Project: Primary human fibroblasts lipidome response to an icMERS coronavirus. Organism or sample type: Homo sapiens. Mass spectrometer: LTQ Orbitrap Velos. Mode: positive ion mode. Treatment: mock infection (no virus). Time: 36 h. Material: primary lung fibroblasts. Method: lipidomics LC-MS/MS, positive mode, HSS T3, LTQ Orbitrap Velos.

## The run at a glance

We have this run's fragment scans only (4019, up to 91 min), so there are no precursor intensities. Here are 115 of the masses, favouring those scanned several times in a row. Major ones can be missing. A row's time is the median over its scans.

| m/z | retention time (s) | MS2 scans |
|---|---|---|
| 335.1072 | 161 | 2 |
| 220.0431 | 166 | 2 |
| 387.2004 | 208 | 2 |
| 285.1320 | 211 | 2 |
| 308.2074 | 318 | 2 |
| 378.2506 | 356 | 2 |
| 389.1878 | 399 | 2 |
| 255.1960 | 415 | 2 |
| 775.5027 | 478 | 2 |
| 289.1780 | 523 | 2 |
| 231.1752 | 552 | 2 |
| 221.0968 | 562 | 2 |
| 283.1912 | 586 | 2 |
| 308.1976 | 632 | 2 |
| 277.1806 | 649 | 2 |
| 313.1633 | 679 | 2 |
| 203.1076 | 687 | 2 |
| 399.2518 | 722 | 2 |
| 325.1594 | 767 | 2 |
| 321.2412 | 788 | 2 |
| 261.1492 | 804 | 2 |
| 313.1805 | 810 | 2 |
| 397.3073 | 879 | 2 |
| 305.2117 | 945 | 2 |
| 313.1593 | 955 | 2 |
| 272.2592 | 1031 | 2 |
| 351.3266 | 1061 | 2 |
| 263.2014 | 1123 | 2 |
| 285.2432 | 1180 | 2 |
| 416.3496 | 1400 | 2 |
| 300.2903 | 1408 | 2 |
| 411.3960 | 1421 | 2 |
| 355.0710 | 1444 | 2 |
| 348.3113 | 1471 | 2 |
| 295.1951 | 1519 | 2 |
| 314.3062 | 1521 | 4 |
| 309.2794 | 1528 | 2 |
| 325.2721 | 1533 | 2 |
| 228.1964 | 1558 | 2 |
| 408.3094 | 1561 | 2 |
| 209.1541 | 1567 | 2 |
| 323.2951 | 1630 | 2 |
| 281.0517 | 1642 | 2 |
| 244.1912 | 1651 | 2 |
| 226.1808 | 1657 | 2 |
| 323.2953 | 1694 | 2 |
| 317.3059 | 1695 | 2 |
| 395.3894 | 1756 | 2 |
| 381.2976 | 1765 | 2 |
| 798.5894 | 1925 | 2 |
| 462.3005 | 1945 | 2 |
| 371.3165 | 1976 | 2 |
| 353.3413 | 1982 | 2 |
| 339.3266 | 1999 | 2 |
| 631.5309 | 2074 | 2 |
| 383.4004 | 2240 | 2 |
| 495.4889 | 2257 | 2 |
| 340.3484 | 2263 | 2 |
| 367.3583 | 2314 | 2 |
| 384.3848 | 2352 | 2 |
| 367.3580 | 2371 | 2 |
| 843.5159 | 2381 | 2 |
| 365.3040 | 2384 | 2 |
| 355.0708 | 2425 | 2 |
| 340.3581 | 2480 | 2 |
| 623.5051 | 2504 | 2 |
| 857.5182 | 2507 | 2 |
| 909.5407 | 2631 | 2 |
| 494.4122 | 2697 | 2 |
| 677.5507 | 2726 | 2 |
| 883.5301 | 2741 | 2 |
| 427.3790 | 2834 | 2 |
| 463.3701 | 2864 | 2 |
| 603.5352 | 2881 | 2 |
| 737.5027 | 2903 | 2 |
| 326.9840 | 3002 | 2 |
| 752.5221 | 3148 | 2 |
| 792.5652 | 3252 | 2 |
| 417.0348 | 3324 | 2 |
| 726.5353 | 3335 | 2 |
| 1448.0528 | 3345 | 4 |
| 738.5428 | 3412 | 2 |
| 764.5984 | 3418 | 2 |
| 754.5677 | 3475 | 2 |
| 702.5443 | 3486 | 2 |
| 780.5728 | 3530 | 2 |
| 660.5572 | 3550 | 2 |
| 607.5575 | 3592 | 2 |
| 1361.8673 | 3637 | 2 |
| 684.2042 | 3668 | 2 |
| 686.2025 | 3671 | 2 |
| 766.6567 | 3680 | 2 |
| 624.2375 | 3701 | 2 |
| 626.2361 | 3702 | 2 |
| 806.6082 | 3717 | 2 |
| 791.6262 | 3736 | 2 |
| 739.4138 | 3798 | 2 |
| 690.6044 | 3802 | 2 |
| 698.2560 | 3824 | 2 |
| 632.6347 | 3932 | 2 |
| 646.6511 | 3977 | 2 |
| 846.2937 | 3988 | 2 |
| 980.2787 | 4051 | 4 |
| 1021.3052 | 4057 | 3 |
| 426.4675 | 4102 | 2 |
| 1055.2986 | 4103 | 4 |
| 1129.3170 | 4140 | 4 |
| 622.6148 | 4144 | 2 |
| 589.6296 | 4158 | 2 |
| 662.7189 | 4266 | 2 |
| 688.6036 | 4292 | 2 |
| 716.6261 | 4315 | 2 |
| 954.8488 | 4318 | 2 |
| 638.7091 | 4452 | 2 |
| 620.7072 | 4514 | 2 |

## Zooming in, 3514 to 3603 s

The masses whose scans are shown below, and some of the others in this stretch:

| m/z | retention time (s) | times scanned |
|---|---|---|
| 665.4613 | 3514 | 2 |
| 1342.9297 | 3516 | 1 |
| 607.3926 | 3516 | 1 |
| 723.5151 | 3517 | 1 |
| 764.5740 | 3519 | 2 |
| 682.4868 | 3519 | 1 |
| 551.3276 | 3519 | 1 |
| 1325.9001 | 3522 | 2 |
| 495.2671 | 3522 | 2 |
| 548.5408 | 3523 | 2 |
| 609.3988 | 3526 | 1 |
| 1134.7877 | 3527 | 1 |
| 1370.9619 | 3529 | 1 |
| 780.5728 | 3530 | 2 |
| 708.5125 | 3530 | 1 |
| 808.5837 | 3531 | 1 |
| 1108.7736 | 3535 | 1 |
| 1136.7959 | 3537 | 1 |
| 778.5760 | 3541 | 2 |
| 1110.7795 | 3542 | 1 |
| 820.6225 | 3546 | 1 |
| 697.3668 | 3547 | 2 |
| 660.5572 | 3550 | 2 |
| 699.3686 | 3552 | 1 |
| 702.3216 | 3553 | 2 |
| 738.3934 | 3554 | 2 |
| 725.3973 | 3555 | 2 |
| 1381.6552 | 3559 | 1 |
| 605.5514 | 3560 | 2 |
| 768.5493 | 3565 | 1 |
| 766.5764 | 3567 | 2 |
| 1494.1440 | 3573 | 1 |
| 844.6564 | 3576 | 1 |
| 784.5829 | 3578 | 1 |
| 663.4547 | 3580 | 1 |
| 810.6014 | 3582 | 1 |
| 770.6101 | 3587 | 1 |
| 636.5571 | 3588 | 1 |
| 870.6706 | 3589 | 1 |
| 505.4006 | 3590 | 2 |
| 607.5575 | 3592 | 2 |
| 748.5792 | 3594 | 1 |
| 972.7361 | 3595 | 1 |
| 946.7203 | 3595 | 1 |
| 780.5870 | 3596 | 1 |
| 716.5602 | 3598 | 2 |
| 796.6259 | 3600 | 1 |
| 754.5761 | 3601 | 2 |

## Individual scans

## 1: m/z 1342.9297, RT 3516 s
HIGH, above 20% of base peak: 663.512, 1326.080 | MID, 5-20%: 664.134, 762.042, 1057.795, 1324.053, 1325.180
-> Ion formula probably C84H130NO8P2+. Another ion of the same compound would help confirm this. Much of the strong signal is not assigned to this ion.

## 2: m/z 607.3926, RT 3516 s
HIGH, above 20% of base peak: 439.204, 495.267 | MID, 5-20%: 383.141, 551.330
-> Likely formula C38H55O4P ([M+H]+, ion C38H56O4P+). Estimated probability 0.88. Class: Organic phosphoric acids and derivatives.
Peaks: 383.141 C22H24O4P+ | 439.204 C26H32O4P+ | 495.267 C30H40O4P+ | 551.330 C34H48O4P+ loss of C4H8
Possible structures for C38H55O4P [M+H]+ (probability): 16% CC(C)(C)c1ccc(OP(=O)(Oc2ccc(C(C)(C)C)cc2C(C)(C)C)Oc2ccc(C(C)(C)C)cc2C(C)(C)C)cc1 (in silico) | 4% (2-tert-butylphenyl) bis(2,4-ditert-butylphenyl) phosphate, CC(C)(C)c1ccc(OP(=O)(Oc2ccccc2C(C)(C)C)Oc2ccc(C(C)(C)C)cc2C(C)(C)C)c(C(C)(C)C)c1 | 80% other

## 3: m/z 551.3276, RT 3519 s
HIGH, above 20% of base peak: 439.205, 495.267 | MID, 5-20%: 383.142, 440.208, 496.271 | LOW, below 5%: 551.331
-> Likely formula C34H47O4P ([M+H]+, ion C34H48O4P+). Estimated probability 0.74.
Peaks: 383.142 C22H24O4P+ | 439.205 C26H32O4P+ | 495.267 C30H40O4P+ loss of C4H8 | 551.331 C34H48O4P+ precursor
Possible structures for C34H47O4P [M+H]+ (probability): 19% bis(2,4-ditert-butylphenyl) phenyl phosphate, CC(C)(C)c1ccc(OP(=O)(Oc2ccccc2)Oc2ccc(C(C)(C)C)cc2C(C)(C)C)c(C(C)(C)C)c1 | 3% CC(C)(C)c1ccc(OP(=O)(Oc2ccc(C(C)(C)C)cc2)Oc2ccc(C(C)(C)C)cc2C(C)(C)C)cc1 (in silico) | 78% other

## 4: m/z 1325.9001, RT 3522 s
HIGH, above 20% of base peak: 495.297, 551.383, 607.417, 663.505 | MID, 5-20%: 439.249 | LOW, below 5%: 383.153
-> Ion formula probably C84H127O8P2+. Another ion of the same compound would help confirm this. Much of the strong signal is not assigned to this ion.

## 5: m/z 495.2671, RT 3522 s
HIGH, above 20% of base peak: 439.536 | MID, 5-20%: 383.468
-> Ion formula C30H40O4P+; adduct and structure open. This scan alone may not settle the call. Much of the strong signal is not assigned to this ion.

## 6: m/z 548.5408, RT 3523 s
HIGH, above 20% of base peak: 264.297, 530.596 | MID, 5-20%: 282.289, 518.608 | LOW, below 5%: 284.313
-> Ion formula C36H70NO2+; adduct and structure open. This scan alone may not settle the call. Much of the strong signal is not assigned to this ion.

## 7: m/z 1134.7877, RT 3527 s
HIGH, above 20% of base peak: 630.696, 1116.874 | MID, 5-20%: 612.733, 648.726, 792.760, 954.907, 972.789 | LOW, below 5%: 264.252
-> Ion formula probably C60H112NO18+. This scan alone may not settle the call. Much of the strong signal is not assigned to this ion.

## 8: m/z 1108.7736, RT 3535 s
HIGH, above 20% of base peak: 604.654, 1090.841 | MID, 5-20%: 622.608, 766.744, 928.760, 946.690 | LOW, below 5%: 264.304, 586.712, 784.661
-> Ion formula probably C58H110NO18+. This scan alone may not settle the call. Much of the strong signal is not assigned to this ion.

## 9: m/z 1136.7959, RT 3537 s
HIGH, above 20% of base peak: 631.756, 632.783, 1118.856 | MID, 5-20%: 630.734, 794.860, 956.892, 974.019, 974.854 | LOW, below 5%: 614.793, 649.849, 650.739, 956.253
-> Ion formula probably C60H112NO18+. The selected precursor is its M+2 isotope peak.

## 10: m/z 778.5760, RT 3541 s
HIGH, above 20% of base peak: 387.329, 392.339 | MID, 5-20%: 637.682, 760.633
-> Ion formula probably C45H81NO7P+.

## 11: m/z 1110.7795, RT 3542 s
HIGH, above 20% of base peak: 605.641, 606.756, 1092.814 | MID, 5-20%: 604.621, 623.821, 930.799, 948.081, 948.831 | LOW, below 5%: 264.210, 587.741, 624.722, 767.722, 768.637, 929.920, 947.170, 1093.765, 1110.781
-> Ion formula probably C58H110NO18+. The selected precursor is its M+2 isotope peak.

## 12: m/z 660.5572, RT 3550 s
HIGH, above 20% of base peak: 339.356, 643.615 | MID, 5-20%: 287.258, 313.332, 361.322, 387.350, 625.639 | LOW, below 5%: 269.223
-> Ion formula C41H74NO5+; adduct and structure open. This scan alone may not settle the call. Much of the strong signal is not assigned to this ion.

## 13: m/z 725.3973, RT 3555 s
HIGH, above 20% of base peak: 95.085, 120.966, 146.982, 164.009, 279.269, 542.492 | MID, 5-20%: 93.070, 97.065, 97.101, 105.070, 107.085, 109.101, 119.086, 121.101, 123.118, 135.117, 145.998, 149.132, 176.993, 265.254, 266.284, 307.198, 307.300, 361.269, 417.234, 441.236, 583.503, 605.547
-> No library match. No confident formula. By mass alone: 135.117 C10H15+, 121.101 C9H13+, 119.086 C9H11+, 109.101 C8H13+, 107.085 C8H11+, 105.070 C8H9+, 97.101 C7H13+, 97.065 C6H9O+, 95.085 C7H11+, 93.070 C7H9+.

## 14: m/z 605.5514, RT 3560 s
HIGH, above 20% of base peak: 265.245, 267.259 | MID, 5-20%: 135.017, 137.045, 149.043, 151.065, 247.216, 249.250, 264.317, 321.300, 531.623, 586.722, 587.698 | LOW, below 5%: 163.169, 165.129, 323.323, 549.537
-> Ion formula probably C39H73O4+. This scan alone may not settle the call. Much of the strong signal is not assigned to this ion.

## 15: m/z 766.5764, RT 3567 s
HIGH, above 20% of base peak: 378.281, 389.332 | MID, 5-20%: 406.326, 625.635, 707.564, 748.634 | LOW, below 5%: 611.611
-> Ion formula probably C44H81NO7P+. Estimated probability 0.83. Class: Glycerophospholipids.
Peaks: 378.281 C26H36NO+ | 707.564 C42H78NO5P+•

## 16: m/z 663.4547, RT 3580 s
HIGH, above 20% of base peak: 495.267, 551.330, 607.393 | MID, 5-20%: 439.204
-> [M+H]+ of C42H63O4P, probably Tris(2,4-di-tert-butylphenyl)phosphate, CC(C)(C)c1ccc(OP(=O)(Oc2ccc(C(C)(C)C)cc2C(C)(C)C)Oc2ccc(C(C)(C)C)cc2C(C)(C)C)c(C(C)(C)C)c1. Estimated probability 0.80.
Peaks: 439.204 C26H32O4P+ | 495.267 C30H40O4P+ | 551.330 C34H48O4P+ | 607.393 C38H56O4P+ loss of C4H8
Possible structures for C42H63O4P [M+H]+ (probability): 80% Tris(2,4-di-tert-butylphenyl)phosphate, CC(C)(C)c1ccc(OP(=O)(Oc2ccc(C(C)(C)C)cc2C(C)(C)C)Oc2ccc(C(C)(C)C)cc2C(C)(C)C)c(C(C)(C)C)c1 | 4% tris(3,5-ditert-butylphenyl) phosphate, CC(C)(C)c1cc(OP(=O)(Oc2cc(C(C)(C)C)cc(C(C)(C)C)c2)Oc2cc(C(C)(C)C)cc(C(C)(C)C)c2)cc(C(C)(C)C)c1 | 16% other

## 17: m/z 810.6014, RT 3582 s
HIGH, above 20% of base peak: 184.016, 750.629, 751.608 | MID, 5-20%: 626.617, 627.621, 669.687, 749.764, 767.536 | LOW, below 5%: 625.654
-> Ion formula probably C46H85NO8P+. This scan alone may not settle the call.

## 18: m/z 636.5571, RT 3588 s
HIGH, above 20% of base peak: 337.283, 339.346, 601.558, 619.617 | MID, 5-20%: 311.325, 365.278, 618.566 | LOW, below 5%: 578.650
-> Ion formula probably C39H74NO5+. This scan alone may not settle the call. Much of the strong signal is not assigned to this ion.

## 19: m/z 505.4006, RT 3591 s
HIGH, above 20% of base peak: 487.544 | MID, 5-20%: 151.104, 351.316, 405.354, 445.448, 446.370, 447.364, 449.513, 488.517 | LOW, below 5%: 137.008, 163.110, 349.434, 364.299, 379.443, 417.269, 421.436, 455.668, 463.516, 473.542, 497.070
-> Ion formula probably C30H53N2O4+. This scan alone may not settle the call. Much of the strong signal is not assigned to this ion.

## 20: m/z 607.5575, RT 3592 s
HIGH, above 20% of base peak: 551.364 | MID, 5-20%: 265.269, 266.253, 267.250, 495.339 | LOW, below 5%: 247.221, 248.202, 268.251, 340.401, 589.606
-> Ion formula probably C39H73O4+. The selected precursor is its M+2 isotope peak.

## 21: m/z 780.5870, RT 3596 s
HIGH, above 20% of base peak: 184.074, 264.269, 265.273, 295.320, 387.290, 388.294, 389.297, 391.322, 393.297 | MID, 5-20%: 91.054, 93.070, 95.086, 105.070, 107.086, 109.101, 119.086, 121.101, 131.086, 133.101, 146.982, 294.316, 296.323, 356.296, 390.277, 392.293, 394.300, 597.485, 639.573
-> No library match. No confident formula. By mass alone: 133.101 C10H13+, 131.086 C10H11+, 121.101 C9H13+, 119.086 C9H11+, 109.101 C8H13+, 107.086 C8H11+, 105.070 C8H9+, 95.086 C7H11+, 93.070 C7H9+, 91.054 C7H7+. Often a marker: 91.054 (benzyl or tropylium); isomers are possible.

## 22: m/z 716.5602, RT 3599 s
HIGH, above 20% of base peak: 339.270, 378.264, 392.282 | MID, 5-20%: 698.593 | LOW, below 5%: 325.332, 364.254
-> Likely formula C40H78NO7P ([M+H]+, ion C40H79NO7P+). This scan alone may not settle the call. Estimated probability 0.93.
Peaks: 339.270 C24H35O+ | 378.264 C22H36NO4+

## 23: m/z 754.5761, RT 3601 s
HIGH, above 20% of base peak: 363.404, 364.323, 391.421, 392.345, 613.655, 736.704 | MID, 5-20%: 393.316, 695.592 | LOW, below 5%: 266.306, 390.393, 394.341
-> Ion formula C43H81NO7P+; adduct and structure open. Estimated probability 0.98. Class: Glycerophospholipids. This scan alone may not settle the call.
Peaks: 364.323 C23H42NO2+ | 393.316 C28H41O+

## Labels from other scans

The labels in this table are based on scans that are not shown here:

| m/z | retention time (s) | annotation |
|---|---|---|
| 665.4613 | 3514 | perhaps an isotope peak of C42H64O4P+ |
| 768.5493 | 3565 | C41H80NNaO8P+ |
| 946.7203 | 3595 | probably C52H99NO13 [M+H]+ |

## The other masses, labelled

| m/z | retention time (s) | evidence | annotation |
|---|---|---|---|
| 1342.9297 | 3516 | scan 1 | tentatively C84H130NO8P2+ (the spectrum may be mixed) |
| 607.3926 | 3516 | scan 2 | probably C38H55O4P [M+H]+ |
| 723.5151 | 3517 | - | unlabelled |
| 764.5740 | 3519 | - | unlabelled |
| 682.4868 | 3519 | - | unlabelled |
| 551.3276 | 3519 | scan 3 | probably C34H47O4P [M+H]+ |
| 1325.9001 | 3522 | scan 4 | tentatively C84H127O8P2+ (the spectrum may be mixed) |
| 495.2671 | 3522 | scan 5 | probably C30H40O4P+ (the spectrum may be mixed) |
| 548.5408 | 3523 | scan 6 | probably C36H70NO2+ (the spectrum may be mixed) |
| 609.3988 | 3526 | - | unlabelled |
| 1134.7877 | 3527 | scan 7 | tentatively C60H112NO18+ (the spectrum may be mixed) |
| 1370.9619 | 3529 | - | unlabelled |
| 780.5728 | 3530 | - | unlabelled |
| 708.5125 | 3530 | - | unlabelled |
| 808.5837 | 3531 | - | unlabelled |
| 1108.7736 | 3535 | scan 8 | tentatively C58H110NO18+ (the spectrum may be mixed) |
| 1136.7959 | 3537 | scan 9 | perhaps an isotope peak of C60H112NO18+ |
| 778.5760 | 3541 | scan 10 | tentatively C45H81NO7P+ |
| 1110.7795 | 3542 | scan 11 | perhaps an isotope peak of C58H110NO18+ |
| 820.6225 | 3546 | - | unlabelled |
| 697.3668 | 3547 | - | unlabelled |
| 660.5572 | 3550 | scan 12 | probably C41H74NO5+ (the spectrum may be mixed) |
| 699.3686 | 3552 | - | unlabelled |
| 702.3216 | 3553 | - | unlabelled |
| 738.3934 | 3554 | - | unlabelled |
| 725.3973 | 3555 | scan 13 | unlabelled |
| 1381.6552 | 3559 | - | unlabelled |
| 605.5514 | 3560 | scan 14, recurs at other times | tentatively C39H73O4+ (the spectrum may be mixed) (perhaps background, or a peak's tail) |
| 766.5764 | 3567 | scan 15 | tentatively C44H81NO7P+ |
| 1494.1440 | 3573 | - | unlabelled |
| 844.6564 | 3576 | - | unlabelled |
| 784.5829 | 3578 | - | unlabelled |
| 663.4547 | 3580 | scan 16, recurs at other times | likely Tris(2,4-di-tert-butylphenyl)phosphate, C42H63O4P [M+H]+, usually a lab contaminant (perhaps background, or a peak's tail) |
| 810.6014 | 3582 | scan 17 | tentatively C46H85NO8P+ |
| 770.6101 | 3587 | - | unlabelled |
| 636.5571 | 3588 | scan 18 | tentatively C39H74NO5+ (the spectrum may be mixed) |
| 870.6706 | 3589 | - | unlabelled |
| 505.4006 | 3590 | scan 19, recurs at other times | tentatively C30H53N2O4+ (the spectrum may be mixed) (perhaps background, or a peak's tail) |
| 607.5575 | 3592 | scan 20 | perhaps an isotope peak of C39H73O4+ |
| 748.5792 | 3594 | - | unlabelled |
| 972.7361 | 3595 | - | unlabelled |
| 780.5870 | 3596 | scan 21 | unlabelled |
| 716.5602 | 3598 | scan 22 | probably C40H78NO7P [M+H]+ |
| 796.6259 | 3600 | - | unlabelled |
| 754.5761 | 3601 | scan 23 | probably C43H81NO7P+ |